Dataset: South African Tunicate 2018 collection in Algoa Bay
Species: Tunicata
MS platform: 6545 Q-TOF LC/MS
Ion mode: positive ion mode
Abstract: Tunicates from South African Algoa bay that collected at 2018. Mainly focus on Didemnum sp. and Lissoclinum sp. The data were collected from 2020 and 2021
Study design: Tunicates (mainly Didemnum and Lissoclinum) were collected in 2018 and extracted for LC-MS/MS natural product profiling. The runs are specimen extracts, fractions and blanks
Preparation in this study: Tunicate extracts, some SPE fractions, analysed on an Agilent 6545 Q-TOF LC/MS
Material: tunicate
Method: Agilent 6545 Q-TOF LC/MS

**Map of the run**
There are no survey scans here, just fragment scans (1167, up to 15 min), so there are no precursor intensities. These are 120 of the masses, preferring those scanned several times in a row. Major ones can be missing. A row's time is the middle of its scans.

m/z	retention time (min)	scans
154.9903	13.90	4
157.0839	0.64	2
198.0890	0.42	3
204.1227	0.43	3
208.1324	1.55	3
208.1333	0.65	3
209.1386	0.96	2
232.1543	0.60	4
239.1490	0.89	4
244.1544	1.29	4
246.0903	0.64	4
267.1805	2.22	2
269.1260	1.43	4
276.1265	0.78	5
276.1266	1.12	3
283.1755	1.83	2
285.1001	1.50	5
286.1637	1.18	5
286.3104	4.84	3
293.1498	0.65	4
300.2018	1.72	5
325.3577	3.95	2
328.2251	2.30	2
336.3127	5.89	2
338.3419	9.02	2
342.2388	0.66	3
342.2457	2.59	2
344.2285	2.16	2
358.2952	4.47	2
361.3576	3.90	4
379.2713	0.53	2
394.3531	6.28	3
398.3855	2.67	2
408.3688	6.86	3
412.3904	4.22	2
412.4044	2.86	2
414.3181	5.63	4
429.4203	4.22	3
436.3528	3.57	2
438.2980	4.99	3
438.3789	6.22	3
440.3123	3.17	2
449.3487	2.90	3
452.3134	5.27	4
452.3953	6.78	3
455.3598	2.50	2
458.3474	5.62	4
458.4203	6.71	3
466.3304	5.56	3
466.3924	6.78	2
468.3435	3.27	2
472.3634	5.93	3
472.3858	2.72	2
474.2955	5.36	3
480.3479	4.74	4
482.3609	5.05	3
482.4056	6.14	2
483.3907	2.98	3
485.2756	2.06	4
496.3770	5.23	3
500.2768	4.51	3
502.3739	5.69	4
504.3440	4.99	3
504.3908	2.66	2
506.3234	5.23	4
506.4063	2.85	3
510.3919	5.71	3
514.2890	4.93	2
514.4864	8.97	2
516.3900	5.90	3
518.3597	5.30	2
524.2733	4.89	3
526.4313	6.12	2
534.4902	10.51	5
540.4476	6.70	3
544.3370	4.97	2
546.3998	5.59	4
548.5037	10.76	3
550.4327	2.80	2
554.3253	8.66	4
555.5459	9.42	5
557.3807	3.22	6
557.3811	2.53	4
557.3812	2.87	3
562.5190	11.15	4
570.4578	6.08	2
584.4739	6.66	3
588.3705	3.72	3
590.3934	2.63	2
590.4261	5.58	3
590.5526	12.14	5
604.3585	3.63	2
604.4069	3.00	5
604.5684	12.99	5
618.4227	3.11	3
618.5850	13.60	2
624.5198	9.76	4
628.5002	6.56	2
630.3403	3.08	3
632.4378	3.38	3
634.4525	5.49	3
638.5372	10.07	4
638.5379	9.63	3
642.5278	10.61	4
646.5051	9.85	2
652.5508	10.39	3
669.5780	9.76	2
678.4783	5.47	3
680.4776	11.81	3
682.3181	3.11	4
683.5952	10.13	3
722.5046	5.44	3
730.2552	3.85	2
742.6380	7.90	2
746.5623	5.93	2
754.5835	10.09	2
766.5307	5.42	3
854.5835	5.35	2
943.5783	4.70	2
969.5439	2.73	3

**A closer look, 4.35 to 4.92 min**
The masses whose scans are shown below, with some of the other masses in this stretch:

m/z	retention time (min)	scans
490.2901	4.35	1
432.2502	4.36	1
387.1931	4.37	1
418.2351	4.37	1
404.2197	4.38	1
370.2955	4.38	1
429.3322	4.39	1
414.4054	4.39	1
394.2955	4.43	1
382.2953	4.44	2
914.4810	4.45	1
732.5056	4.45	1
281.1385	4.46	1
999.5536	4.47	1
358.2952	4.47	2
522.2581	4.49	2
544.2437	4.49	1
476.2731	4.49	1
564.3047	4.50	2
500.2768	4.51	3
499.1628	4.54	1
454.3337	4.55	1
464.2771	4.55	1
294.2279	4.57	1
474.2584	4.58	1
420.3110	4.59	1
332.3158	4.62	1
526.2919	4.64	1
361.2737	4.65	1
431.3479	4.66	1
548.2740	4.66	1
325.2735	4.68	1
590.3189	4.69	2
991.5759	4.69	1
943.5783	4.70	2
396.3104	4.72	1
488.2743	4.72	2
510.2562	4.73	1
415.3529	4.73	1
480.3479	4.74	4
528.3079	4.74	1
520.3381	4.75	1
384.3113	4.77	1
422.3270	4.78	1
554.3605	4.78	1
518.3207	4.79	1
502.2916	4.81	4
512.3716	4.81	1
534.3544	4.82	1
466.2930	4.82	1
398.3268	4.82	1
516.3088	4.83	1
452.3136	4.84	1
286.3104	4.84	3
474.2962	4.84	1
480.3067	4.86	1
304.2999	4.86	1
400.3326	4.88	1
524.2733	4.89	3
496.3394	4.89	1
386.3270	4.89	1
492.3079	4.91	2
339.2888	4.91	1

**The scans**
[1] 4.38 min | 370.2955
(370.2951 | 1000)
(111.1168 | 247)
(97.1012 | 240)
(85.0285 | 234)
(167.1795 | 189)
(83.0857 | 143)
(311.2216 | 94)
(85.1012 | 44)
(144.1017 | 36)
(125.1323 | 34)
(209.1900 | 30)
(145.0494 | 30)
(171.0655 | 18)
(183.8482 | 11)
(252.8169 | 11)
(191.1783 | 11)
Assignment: Fragments are those of a acylcarnitine. Mass fits CAR 14:1, C21H39NO4, as [M+H]+.
Peak formulas, by exact mass:
  83.0857: C6H11+
  85.0285: C4H5O2+
  85.1012: C6H13+
  97.1012: C7H13+
  111.1168: C8H15+
  125.1323: C9H17+
  144.1017: C7H14NO2+
  145.0494: C6H9O4+
  167.1795: C12H23+
  171.0655: C8H11O4+
  209.1900: C14H25O+
  311.2216: C18H31O4+ (C3H9N lost)
  370.2951: precursor

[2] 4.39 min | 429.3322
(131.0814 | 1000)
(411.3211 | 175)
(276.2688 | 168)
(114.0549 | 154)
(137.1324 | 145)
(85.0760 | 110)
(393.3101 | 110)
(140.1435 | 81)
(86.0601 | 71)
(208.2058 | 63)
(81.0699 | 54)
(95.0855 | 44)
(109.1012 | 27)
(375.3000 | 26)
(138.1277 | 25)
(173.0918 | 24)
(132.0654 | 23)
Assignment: Ion C23H45N2O5+, likely [M+H]+ of C23H44N2O5; structure open.
Peak formulas, by exact mass:
  81.0699: C6H9+
  85.0760: C4H9N2+
  86.0601: C4H8NO+
  95.0855: C7H11+
  114.0549: C5H8NO2+
  131.0814: C5H11N2O2+
  137.1324: C10H17+
  140.1435: C9H18N+
  208.2058: C14H26N+
  276.2688: C19H34N+
  393.3101: C23H41N2O3+ (2 H2O lost)
  411.3211: C23H43N2O4+ (H2O lost)

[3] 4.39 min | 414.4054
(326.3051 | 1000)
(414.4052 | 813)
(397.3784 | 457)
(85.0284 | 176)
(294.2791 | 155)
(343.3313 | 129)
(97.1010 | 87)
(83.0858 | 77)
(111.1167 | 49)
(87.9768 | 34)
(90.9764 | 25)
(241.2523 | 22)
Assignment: Best ion formula, uncertain: C24H52N3O2+.
Peak formulas, by exact mass:
  83.0858: C6H11+
  85.0284: C4H5O2+
  97.1010: C7H13+
  111.1167: C8H15+
  326.3051: C20H40NO2+ (C4H12N2 lost)
  343.3313: C20H43N2O2+ (C4H9N lost)
  397.3784: C24H49N2O2+ (NH3 lost)
  414.4052: precursor

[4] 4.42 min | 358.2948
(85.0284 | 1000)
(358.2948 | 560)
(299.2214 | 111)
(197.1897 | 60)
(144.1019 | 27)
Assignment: CAR 13:0, C20H39NO4, [M+H]+; acylcarnitine by its class-specific fragments. Branching and the place of the chain on the backbone are not determined.
Peak formulas, by exact mass:
  85.0284: C4H5O2+
  197.1897: C13H25O+
  299.2214: C17H31O4+ (C3H9N lost)
  358.2948: precursor

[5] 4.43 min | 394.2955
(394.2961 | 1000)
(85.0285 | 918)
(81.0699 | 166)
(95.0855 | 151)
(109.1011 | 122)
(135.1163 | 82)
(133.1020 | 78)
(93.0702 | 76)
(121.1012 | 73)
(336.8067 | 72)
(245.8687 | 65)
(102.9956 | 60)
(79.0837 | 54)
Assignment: Ion formula C23H40NO4+; adduct and structure open.
Peak formulas, by exact mass:
  81.0699: C6H9+
  85.0285: C4H5O2+
  93.0702: C7H9+
  95.0855: C7H11+
  109.1011: C8H13+
  121.1012: C9H13+
  133.1020: C10H13+
  135.1163: C10H15+
  394.2961: precursor

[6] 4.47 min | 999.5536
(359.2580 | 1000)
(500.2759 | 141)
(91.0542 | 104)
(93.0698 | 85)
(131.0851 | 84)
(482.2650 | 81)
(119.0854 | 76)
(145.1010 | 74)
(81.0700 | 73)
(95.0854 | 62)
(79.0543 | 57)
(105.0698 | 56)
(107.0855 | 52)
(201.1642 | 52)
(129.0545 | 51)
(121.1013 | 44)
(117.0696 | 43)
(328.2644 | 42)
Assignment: Small ions: 145.1010 C11H13+, 131.0851 C10H11+, 119.0854 C9H11+, 107.0855 C8H11+, 105.0698 C8H9+, 95.0854 C7H11+, 93.0698 C7H9+, 91.0542 C7H7+, 81.0700 C6H9+, 79.0543 C6H7+.

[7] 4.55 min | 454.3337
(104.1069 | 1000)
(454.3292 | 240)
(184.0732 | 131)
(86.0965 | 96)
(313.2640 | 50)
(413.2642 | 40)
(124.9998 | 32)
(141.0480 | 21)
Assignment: Small ions: 104.1069 C5H14NO+, 86.0965 C5H12N+. Commonly read as 104.1069 (choline), though other structures fit.

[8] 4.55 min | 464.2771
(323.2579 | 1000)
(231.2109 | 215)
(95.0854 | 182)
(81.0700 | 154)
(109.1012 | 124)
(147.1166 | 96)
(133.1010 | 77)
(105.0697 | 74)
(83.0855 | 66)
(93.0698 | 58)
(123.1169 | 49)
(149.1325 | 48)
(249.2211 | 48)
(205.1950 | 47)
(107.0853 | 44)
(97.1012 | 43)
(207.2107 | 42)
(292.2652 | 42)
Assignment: lysophosphatidylethanolamine; LPE 17:2; C22H42NO7P; [M+H]+.
Peak formulas, by exact mass:
  81.0700: C6H9+
  83.0855: C6H11+
  93.0698: C7H9+
  95.0854: C7H11+
  97.1012: C7H13+
  105.0697: C8H9+
  107.0853: C8H11+
  109.1012: C8H13+
  123.1169: C9H15+
  133.1010: C10H13+
  147.1166: C11H15+
  149.1325: C11H17+
  205.1950: C15H25+
  207.2107: C15H27+
  231.2109: C17H27+
  249.2211: C17H29O+
  323.2579: C20H35O3+

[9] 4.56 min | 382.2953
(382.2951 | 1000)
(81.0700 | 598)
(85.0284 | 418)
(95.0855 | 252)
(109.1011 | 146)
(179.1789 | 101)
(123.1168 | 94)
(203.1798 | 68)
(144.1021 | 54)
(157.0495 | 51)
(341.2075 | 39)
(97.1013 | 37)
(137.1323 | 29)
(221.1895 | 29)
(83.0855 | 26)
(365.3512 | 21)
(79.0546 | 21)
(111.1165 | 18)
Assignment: Level 3: CAR 15:2 | C22H39NO4 | [M+H]+. The chain is known only by its carbons and double bonds.
Peak formulas, by exact mass:
  81.0700: C6H9+
  83.0855: C6H11+
  85.0284: C4H5O2+
  95.0855: C7H11+
  97.1013: C7H13+
  109.1011: C8H13+
  123.1168: C9H15+
  137.1323: C10H17+
  144.1021: C7H14NO2+
  157.0495: C7H9O4+
  179.1789: C13H23+
  203.1798: C15H23+
  221.1895: C15H25O+
  382.2951: precursor

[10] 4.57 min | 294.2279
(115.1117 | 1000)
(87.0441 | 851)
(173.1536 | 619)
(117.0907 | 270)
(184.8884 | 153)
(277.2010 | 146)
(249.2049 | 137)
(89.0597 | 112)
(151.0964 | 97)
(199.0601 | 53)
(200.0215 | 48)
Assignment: Ion C14H32NO5+, likely [M+NH4]+ of C14H28O5; structure open.
Structure candidates for C14H28O5 [M+NH4]+, most likely first:
  2-[2-(2-butoxypropoxy)propoxy]propyl formate, CCCCOC(C)COC(C)COC(C)COC=O, p=0.09
  CCCCOCC(C)OCC(C)OCC(C)OC=O (in silico), p=0.07
  CCCCOCCCOCCCOCCCOC=O (in silico), p=0.03
  2-[2-(2-butan-2-yloxypropoxy)propoxy]propyl formate, CCC(C)OC(C)COC(C)COC(C)COC=O, p=0.03
  other, p=0.78
Peak formulas, by exact mass:
  87.0441: C4H7O2+
  89.0597: C4H9O2+
  115.1117: C7H15O+
  117.0907: C6H13O2+
  151.0964: C6H15O4+
  173.1536: C10H21O2+
  249.2049: C13H29O4+ (CH3NO lost)
  277.2010: C14H29O5+ (NH3 lost)

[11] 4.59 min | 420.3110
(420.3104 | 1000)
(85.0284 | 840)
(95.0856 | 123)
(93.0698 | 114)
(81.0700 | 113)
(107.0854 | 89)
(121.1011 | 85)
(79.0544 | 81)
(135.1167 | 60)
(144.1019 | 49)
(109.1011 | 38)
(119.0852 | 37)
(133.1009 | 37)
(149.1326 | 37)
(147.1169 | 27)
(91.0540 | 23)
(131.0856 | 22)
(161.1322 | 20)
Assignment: Fragments are those of a acylcarnitine. Mass fits CAR 18:4, C25H41NO4, as [M+H]+. The chain is known only by its carbons and double bonds.
Peak formulas, by exact mass:
  79.0544: C6H7+
  81.0700: C6H9+
  85.0284: C4H5O2+
  93.0698: C7H9+
  95.0856: C7H11+
  107.0854: C8H11+
  109.1011: C8H13+
  119.0852: C9H11+
  121.1011: C9H13+
  133.1009: C10H13+
  135.1167: C10H15+
  144.1019: C7H14NO2+
  149.1326: C11H17+
  420.3104: precursor

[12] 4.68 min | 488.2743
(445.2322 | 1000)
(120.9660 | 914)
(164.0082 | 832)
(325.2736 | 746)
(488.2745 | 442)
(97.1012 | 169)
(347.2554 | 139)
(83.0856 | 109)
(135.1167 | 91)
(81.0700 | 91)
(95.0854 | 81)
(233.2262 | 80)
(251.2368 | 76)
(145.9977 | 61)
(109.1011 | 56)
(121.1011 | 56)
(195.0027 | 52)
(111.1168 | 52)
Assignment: Ion C22H44NNaO7P+, likely [M+Na]+ of C22H44NO7P; structure open.
Peak formulas, by exact mass:
  81.0700: C6H9+
  83.0856: C6H11+
  95.0854: C7H11+
  97.1012: C7H13+
  109.1011: C8H13+
  111.1168: C8H15+
  121.1011: C9H13+
  135.1167: C10H15+
  145.9977: C2H6NNaO3P+
  164.0082: C2H8NNaO4P+
  195.0027: C3H9NaO6P+
  233.2262: C17H29+
  251.2368: C17H31O+
  325.2736: C20H37O3+
  347.2554: C20H36NaO3+
  445.2322: C20H39NaO7P+ (C2H5N lost)
  488.2745: precursor

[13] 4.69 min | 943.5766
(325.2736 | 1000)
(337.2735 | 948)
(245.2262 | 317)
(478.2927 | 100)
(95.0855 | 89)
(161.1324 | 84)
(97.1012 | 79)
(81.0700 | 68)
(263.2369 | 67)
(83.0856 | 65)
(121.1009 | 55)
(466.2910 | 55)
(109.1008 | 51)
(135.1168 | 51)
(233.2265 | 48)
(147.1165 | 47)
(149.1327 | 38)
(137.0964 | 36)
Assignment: Small ions: 161.1324 C12H17+, 135.1168 C10H15+, 121.1009 C9H13+, 109.1008 C8H13+, 97.1012 C7H13+, 95.0855 C7H11+, 83.0856 C6H11+, 81.0700 C6H9+.

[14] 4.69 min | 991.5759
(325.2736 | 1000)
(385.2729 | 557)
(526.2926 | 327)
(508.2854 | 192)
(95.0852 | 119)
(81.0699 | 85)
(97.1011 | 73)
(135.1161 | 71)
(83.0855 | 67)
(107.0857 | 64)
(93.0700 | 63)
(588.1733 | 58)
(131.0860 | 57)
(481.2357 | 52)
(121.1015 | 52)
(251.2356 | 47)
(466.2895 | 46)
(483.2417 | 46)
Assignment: Small ions: 135.1161 C10H15+, 131.0860 C10H11+, 121.1015 C9H13+, 107.0857 C8H11+, 97.1011 C7H13+, 95.0852 C7H11+, 93.0700 C7H9+, 83.0855 C6H11+, 81.0699 C6H9+.

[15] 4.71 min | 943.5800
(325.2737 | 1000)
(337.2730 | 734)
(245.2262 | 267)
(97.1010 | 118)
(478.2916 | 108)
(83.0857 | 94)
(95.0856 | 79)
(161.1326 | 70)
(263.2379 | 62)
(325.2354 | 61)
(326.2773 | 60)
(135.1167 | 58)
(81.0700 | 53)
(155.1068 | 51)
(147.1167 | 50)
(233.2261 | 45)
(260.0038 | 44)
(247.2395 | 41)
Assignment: Small ions: 161.1326 C12H17+, 155.1068 C9H15O2+, 135.1167 C10H15+, 97.1010 C7H13+, 95.0856 C7H11+, 83.0857 C6H11+, 81.0700 C6H9+.

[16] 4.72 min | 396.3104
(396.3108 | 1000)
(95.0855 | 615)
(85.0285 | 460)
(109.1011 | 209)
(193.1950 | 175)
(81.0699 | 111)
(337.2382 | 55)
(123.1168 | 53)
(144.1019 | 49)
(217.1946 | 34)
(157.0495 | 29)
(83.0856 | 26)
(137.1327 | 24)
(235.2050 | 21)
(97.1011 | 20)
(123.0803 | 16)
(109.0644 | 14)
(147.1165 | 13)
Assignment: Fragments are those of a acylcarnitine. Mass fits CAR 16:2, C23H41NO4, as [M+H]+. The chain is known only by its carbons and double bonds.
Peak formulas, by exact mass:
  81.0699: C6H9+
  83.0856: C6H11+
  85.0285: C4H5O2+
  95.0855: C7H11+
  109.1011: C8H13+
  123.1168: C9H15+
  144.1019: C7H14NO2+
  157.0495: C7H9O4+
  193.1950: C14H25+
  217.1946: C16H25+
  337.2382: C20H33O4+ (C3H9N lost)
  396.3108: precursor

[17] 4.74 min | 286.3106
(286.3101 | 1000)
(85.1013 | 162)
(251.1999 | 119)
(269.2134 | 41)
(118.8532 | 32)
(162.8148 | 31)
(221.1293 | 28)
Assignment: Best ion formula, uncertain: C18H40NO+.

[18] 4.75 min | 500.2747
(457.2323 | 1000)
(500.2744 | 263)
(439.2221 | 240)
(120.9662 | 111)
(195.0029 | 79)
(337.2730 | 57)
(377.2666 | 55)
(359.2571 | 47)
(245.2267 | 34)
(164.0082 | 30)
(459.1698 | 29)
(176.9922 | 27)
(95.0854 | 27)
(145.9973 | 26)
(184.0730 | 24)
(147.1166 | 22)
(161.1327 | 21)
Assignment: Tentatively the lipid LPE 18:2 (C23H44NO7P, [M+Na]+).
Peak formulas, by exact mass:
  195.0029: C3H9NaO6P+
  359.2571: C21H36NaO3+
  377.2666: C21H38NaO4+
  439.2221: C21H37NaO6P+ (C2H7NO lost)
  457.2323: C21H39NaO7P+ (C2H5N lost)
  500.2744: precursor

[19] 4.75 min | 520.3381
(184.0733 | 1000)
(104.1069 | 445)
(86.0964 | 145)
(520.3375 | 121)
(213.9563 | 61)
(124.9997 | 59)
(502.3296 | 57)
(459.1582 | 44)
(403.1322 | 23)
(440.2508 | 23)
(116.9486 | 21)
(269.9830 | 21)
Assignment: lysophosphatidylcholine; LPC 18:2; C26H50NO7P; [M+H]+. The chain is known only by its carbons and double bonds.
Peak formulas, by exact mass:
  86.0964: C5H12N+
  104.1069: C5H14NO+
  124.9997: C2H6O4P+
  184.0733: C5H15NO4P+
  502.3296: C26H49NO6P+ (H2O lost)
  520.3375: precursor

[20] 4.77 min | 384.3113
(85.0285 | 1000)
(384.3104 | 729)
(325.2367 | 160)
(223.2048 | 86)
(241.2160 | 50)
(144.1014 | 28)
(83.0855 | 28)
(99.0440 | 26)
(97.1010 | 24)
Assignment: Lipid: CAR 15:1 (C22H41NO4, [M+H]+).
Peak formulas, by exact mass:
  85.0285: C4H5O2+
  223.2048: C15H27O+
  241.2160: C15H29O2+
  325.2367: C19H33O4+ (C3H9N lost)
  384.3104: precursor

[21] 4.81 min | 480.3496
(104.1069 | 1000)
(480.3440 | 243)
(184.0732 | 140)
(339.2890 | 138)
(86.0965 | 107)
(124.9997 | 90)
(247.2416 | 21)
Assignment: Small ions: 104.1069 C5H14NO+, 86.0965 C5H12N+. Commonly read as 104.1069 (choline), though other structures fit.

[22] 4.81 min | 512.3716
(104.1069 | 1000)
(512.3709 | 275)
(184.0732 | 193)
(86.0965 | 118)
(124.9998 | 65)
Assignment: Ion formula C25H55NO7P+; adduct and structure open.
Peak formulas, by exact mass:
  86.0965: C5H12N+
  104.1069: C5H14NO+
  124.9998: C2H6O4P+
  184.0732: C5H15NO4P+
  512.3709: precursor

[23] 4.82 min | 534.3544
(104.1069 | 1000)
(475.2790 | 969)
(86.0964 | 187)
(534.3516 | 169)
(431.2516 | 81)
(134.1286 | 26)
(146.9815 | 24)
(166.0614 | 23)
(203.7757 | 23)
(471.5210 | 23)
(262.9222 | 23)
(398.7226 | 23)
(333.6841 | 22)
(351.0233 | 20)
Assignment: Ion C25H54NNaO7P+, likely [M+Na]+ of C25H54NO7P; structure open. Class: Glycerophospholipids.
Peak formulas, by exact mass:
  86.0964: C5H12N+
  104.1069: C5H14NO+
  431.2516: C20H41NaO6P+
  475.2790: C22H45NaO7P+ (C3H9N lost)
  534.3516: precursor

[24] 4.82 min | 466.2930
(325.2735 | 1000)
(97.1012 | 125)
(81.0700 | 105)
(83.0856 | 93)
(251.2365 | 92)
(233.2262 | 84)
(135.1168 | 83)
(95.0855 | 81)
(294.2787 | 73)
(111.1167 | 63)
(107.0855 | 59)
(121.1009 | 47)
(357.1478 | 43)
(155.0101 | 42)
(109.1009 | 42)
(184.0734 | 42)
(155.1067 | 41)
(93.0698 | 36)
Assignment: Level 3: LPE 17:1 | C22H44NO7P | [M+H]+.
Peak formulas, by exact mass:
  81.0700: C6H9+
  83.0856: C6H11+
  95.0855: C7H11+
  97.1012: C7H13+
  107.0855: C8H11+
  109.1009: C8H13+
  111.1167: C8H15+
  121.1009: C9H13+
  135.1168: C10H15+
  155.0101: C3H8O5P+
  155.1067: C9H15O2+
  233.2262: C17H29+
  251.2365: C17H31O+
  294.2787: C19H36NO+
  325.2735: C20H37O3+

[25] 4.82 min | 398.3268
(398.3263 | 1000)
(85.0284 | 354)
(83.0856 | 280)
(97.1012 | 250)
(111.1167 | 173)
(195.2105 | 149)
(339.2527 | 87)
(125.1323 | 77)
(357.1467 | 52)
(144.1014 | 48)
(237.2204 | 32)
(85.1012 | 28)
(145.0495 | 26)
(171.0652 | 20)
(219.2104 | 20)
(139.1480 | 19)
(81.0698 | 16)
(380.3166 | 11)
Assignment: acylcarnitine; CAR 16:1; C23H43NO4; [M+H]+.
Peak formulas, by exact mass:
  81.0698: C6H9+
  83.0856: C6H11+
  85.0284: C4H5O2+
  85.1012: C6H13+
  97.1012: C7H13+
  111.1167: C8H15+
  125.1323: C9H17+
  139.1480: C10H19+
  144.1014: C7H14NO2+
  145.0495: C6H9O4+
  171.0652: C8H11O4+
  195.2105: C14H27+
  219.2104: C16H27+
  237.2204: C16H29O+
  339.2527: C20H35O4+ (C3H9N lost)
  398.3263: precursor

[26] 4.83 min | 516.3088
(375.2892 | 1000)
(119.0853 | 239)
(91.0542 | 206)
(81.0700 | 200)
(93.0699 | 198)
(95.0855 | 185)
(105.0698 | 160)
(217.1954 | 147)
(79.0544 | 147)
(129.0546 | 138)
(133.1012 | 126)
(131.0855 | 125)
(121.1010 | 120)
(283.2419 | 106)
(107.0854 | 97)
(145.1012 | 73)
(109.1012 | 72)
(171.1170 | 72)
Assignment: lysophosphatidylethanolamine; LPE 21:4; C26H46NO7P; [M+H]+.
Peak formulas, by exact mass:
  79.0544: C6H7+
  81.0700: C6H9+
  91.0542: C7H7+
  93.0699: C7H9+
  95.0855: C7H11+
  105.0698: C8H9+
  107.0854: C8H11+
  109.1012: C8H13+
  119.0853: C9H11+
  121.1010: C9H13+
  129.0546: C6H9O3+
  131.0855: C10H11+
  133.1012: C10H13+
  145.1012: C11H13+
  171.1170: C13H15+
  217.1954: C16H25+
  283.2419: C21H31+
  375.2892: C24H39O3+

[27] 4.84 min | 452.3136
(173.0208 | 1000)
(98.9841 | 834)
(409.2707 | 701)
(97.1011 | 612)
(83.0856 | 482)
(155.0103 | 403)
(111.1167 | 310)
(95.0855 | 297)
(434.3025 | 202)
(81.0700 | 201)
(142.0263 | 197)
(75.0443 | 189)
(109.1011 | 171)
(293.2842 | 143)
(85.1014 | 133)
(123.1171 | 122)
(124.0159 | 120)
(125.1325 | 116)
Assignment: Tentatively the lipid LPE O-17:1 (C22H46NO6P, [M+H]+). This ion alone may not settle the call.
Peak formulas, by exact mass:
  75.0443: C3H7O2+
  81.0700: C6H9+
  83.0856: C6H11+
  85.1014: C6H13+
  95.0855: C7H11+
  97.1011: C7H13+
  98.9841: H4O4P+
  109.1011: C8H13+
  111.1167: C8H15+
  123.1171: C9H15+
  124.0159: C2H7NO3P+
  125.1325: C9H17+
  142.0263: C2H9NO4P+
  155.0103: C3H8O5P+
  173.0208: C3H10O6P+
  293.2842: C20H37O+
  409.2707: C20H42O6P+ (C2H5N lost)
  434.3025: C22H45NO5P+ (H2O lost)

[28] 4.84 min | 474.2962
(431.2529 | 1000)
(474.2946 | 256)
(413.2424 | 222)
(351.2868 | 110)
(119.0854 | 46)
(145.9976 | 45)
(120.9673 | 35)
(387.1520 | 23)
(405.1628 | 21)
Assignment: Comes out with scan 27, and the two masses fit one molecule, C22H46NO6P, as [M+H]+ there and [M+Na]+ here. Tentatively the lipid LPE O-17:1 (C22H46NO6P, [M+Na]+).
Peak formulas, by exact mass:
  119.0854: C9H11+
  145.9976: C2H6NNaO3P+
  351.2868: C20H40NaO3+
  413.2424: C20H39NaO5P+ (C2H7NO lost)
  431.2529: C20H41NaO6P+ (C2H5N lost)
  474.2946: precursor

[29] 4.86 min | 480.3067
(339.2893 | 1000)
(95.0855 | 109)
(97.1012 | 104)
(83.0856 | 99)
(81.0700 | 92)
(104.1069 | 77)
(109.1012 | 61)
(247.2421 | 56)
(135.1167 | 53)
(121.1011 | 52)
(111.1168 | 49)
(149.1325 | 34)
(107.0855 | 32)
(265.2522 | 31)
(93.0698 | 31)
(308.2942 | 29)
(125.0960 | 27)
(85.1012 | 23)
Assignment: [M+H]+ of LPE 18:1, C23H46NO7P (rule-based lipid annotation).
Peak formulas, by exact mass:
  81.0700: C6H9+
  83.0856: C6H11+
  95.0855: C7H11+
  97.1012: C7H13+
  109.1012: C8H13+
  111.1168: C8H15+
  121.1011: C9H13+
  135.1167: C10H15+
  247.2421: C18H31+
  339.2893: C21H39O3+

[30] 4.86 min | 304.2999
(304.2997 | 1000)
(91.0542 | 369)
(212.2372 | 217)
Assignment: Ion formula C21H38N+; adduct and structure open.
Peak formulas, by exact mass:
  91.0542: C7H7+
  212.2372: C14H30N+ (C7H8 lost)
  304.2997: precursor

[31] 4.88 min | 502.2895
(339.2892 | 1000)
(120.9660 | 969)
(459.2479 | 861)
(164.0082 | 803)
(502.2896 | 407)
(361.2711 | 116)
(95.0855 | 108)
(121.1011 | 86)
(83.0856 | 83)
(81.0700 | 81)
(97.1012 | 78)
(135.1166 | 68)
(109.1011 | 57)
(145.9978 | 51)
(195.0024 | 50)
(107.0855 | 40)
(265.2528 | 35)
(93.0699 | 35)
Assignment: Ion C23H46NNaO7P+, likely [M+Na]+ of C23H46NO7P; structure open.
Peak formulas, by exact mass:
  81.0700: C6H9+
  83.0856: C6H11+
  95.0855: C7H11+
  97.1012: C7H13+
  107.0855: C8H11+
  109.1011: C8H13+
  121.1011: C9H13+
  135.1166: C10H15+
  145.9978: C2H6NNaO3P+
  164.0082: C2H8NNaO4P+
  195.0024: C3H9NaO6P+
  339.2892: C21H39O3+
  361.2711: C21H38NaO3+
  459.2479: C21H41NaO7P+ (C2H5N lost)
  502.2896: precursor

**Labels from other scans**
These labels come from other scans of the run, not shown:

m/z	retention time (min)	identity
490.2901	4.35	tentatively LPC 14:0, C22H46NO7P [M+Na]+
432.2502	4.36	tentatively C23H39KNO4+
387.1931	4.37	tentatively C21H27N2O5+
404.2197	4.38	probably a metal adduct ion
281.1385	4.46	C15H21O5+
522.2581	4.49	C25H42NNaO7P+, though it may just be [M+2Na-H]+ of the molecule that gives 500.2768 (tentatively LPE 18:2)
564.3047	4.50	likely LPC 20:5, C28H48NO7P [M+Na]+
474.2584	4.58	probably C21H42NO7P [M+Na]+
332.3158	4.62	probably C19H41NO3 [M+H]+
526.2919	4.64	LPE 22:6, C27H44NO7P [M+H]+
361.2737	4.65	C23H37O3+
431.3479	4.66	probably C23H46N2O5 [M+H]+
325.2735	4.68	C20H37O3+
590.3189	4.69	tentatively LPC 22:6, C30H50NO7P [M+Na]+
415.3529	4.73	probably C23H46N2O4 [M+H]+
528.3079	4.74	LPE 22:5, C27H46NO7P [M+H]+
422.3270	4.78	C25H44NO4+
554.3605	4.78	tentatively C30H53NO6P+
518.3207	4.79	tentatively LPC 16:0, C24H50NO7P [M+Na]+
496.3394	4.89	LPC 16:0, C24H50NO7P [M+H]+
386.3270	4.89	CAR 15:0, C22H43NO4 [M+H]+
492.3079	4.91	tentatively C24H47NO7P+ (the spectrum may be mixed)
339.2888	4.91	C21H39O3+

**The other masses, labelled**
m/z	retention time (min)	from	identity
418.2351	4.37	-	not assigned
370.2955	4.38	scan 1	CAR 14:1, C21H39NO4 [M+H]+
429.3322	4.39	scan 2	probably C23H44N2O5 [M+H]+
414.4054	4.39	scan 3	tentatively C24H52N3O2+
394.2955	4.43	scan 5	C23H40NO4+
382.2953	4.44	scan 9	CAR 15:2, C22H39NO4 [M+H]+
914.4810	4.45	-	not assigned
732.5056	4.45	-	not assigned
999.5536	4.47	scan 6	not assigned
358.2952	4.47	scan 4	CAR 13:0, C20H39NO4 [M+H]+
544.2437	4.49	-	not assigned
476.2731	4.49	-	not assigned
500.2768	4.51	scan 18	tentatively LPE 18:2, C23H44NO7P [M+Na]+
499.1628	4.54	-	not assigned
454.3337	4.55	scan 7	not assigned
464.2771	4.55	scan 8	LPE 17:2, C22H42NO7P [M+H]+
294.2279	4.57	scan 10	probably C14H28O5 [M+NH4]+
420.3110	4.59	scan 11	CAR 18:4, C25H41NO4 [M+H]+
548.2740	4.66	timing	probably [M+Na]+ of the molecule that gives 526.2919 (LPE 22:6)
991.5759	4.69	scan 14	not assigned
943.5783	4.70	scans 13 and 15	not assigned
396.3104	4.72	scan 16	CAR 16:2, C23H41NO4 [M+H]+
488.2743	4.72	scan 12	probably C22H44NO7P [M+Na]+
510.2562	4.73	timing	probably [M+2Na-H]+ of the molecule that gives 488.2743 (C22H44NO7P)
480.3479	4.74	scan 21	not assigned
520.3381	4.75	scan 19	LPC 18:2, C26H50NO7P [M+H]+
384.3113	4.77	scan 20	CAR 15:1, C22H41NO4 [M+H]+
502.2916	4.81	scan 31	probably C23H46NO7P [M+Na]+
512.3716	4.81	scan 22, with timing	probably [M+H]+ of the molecule that gives 534.3544 (C25H54NO7P)
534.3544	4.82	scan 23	probably C25H54NO7P [M+Na]+
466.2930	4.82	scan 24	LPE 17:1, C22H44NO7P [M+H]+
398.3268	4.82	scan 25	CAR 16:1, C23H43NO4 [M+H]+
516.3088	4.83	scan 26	LPE 21:4, C26H46NO7P [M+H]+
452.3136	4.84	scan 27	tentatively LPE O-17:1, C22H46NO6P [M+H]+
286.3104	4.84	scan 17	tentatively C18H40NO+
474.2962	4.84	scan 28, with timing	probably [M+Na]+ of the molecule that gives 452.3136 (tentatively LPE O-17:1)
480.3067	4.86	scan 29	LPE 18:1, C23H46NO7P [M+H]+
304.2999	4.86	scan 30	C21H38N+
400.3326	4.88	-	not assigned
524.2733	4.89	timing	probably [M+2Na-H]+ of the molecule that gives 502.2916 (C23H46NO7P)

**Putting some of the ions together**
- At 4.64 min, 2 masses probably come from one molecule, LPE 22:6 (C27H44NO7P): 526.2919 [M+H]+ and 548.2740 [M+Na]+.
- At 4.72 min, 2 masses probably come from one molecule, C22H44NO7P: 488.2743 [M+Na]+ and 510.2562 [M+2Na-H]+.
- At 4.81 min, 2 masses probably come from one molecule, C23H46NO7P: 502.2916 [M+Na]+ and 524.2733 [M+2Na-H]+.
- At 4.82 min, 2 masses probably come from one molecule, C25H54NO7P: 534.3544 [M+Na]+ and 512.3716 [M+H]+.
- At 4.84 min, 2 masses probably come from one molecule, tentatively LPE O-17:1 (C22H46NO6P): 452.3136 [M+H]+ and 474.2962 [M+Na]+.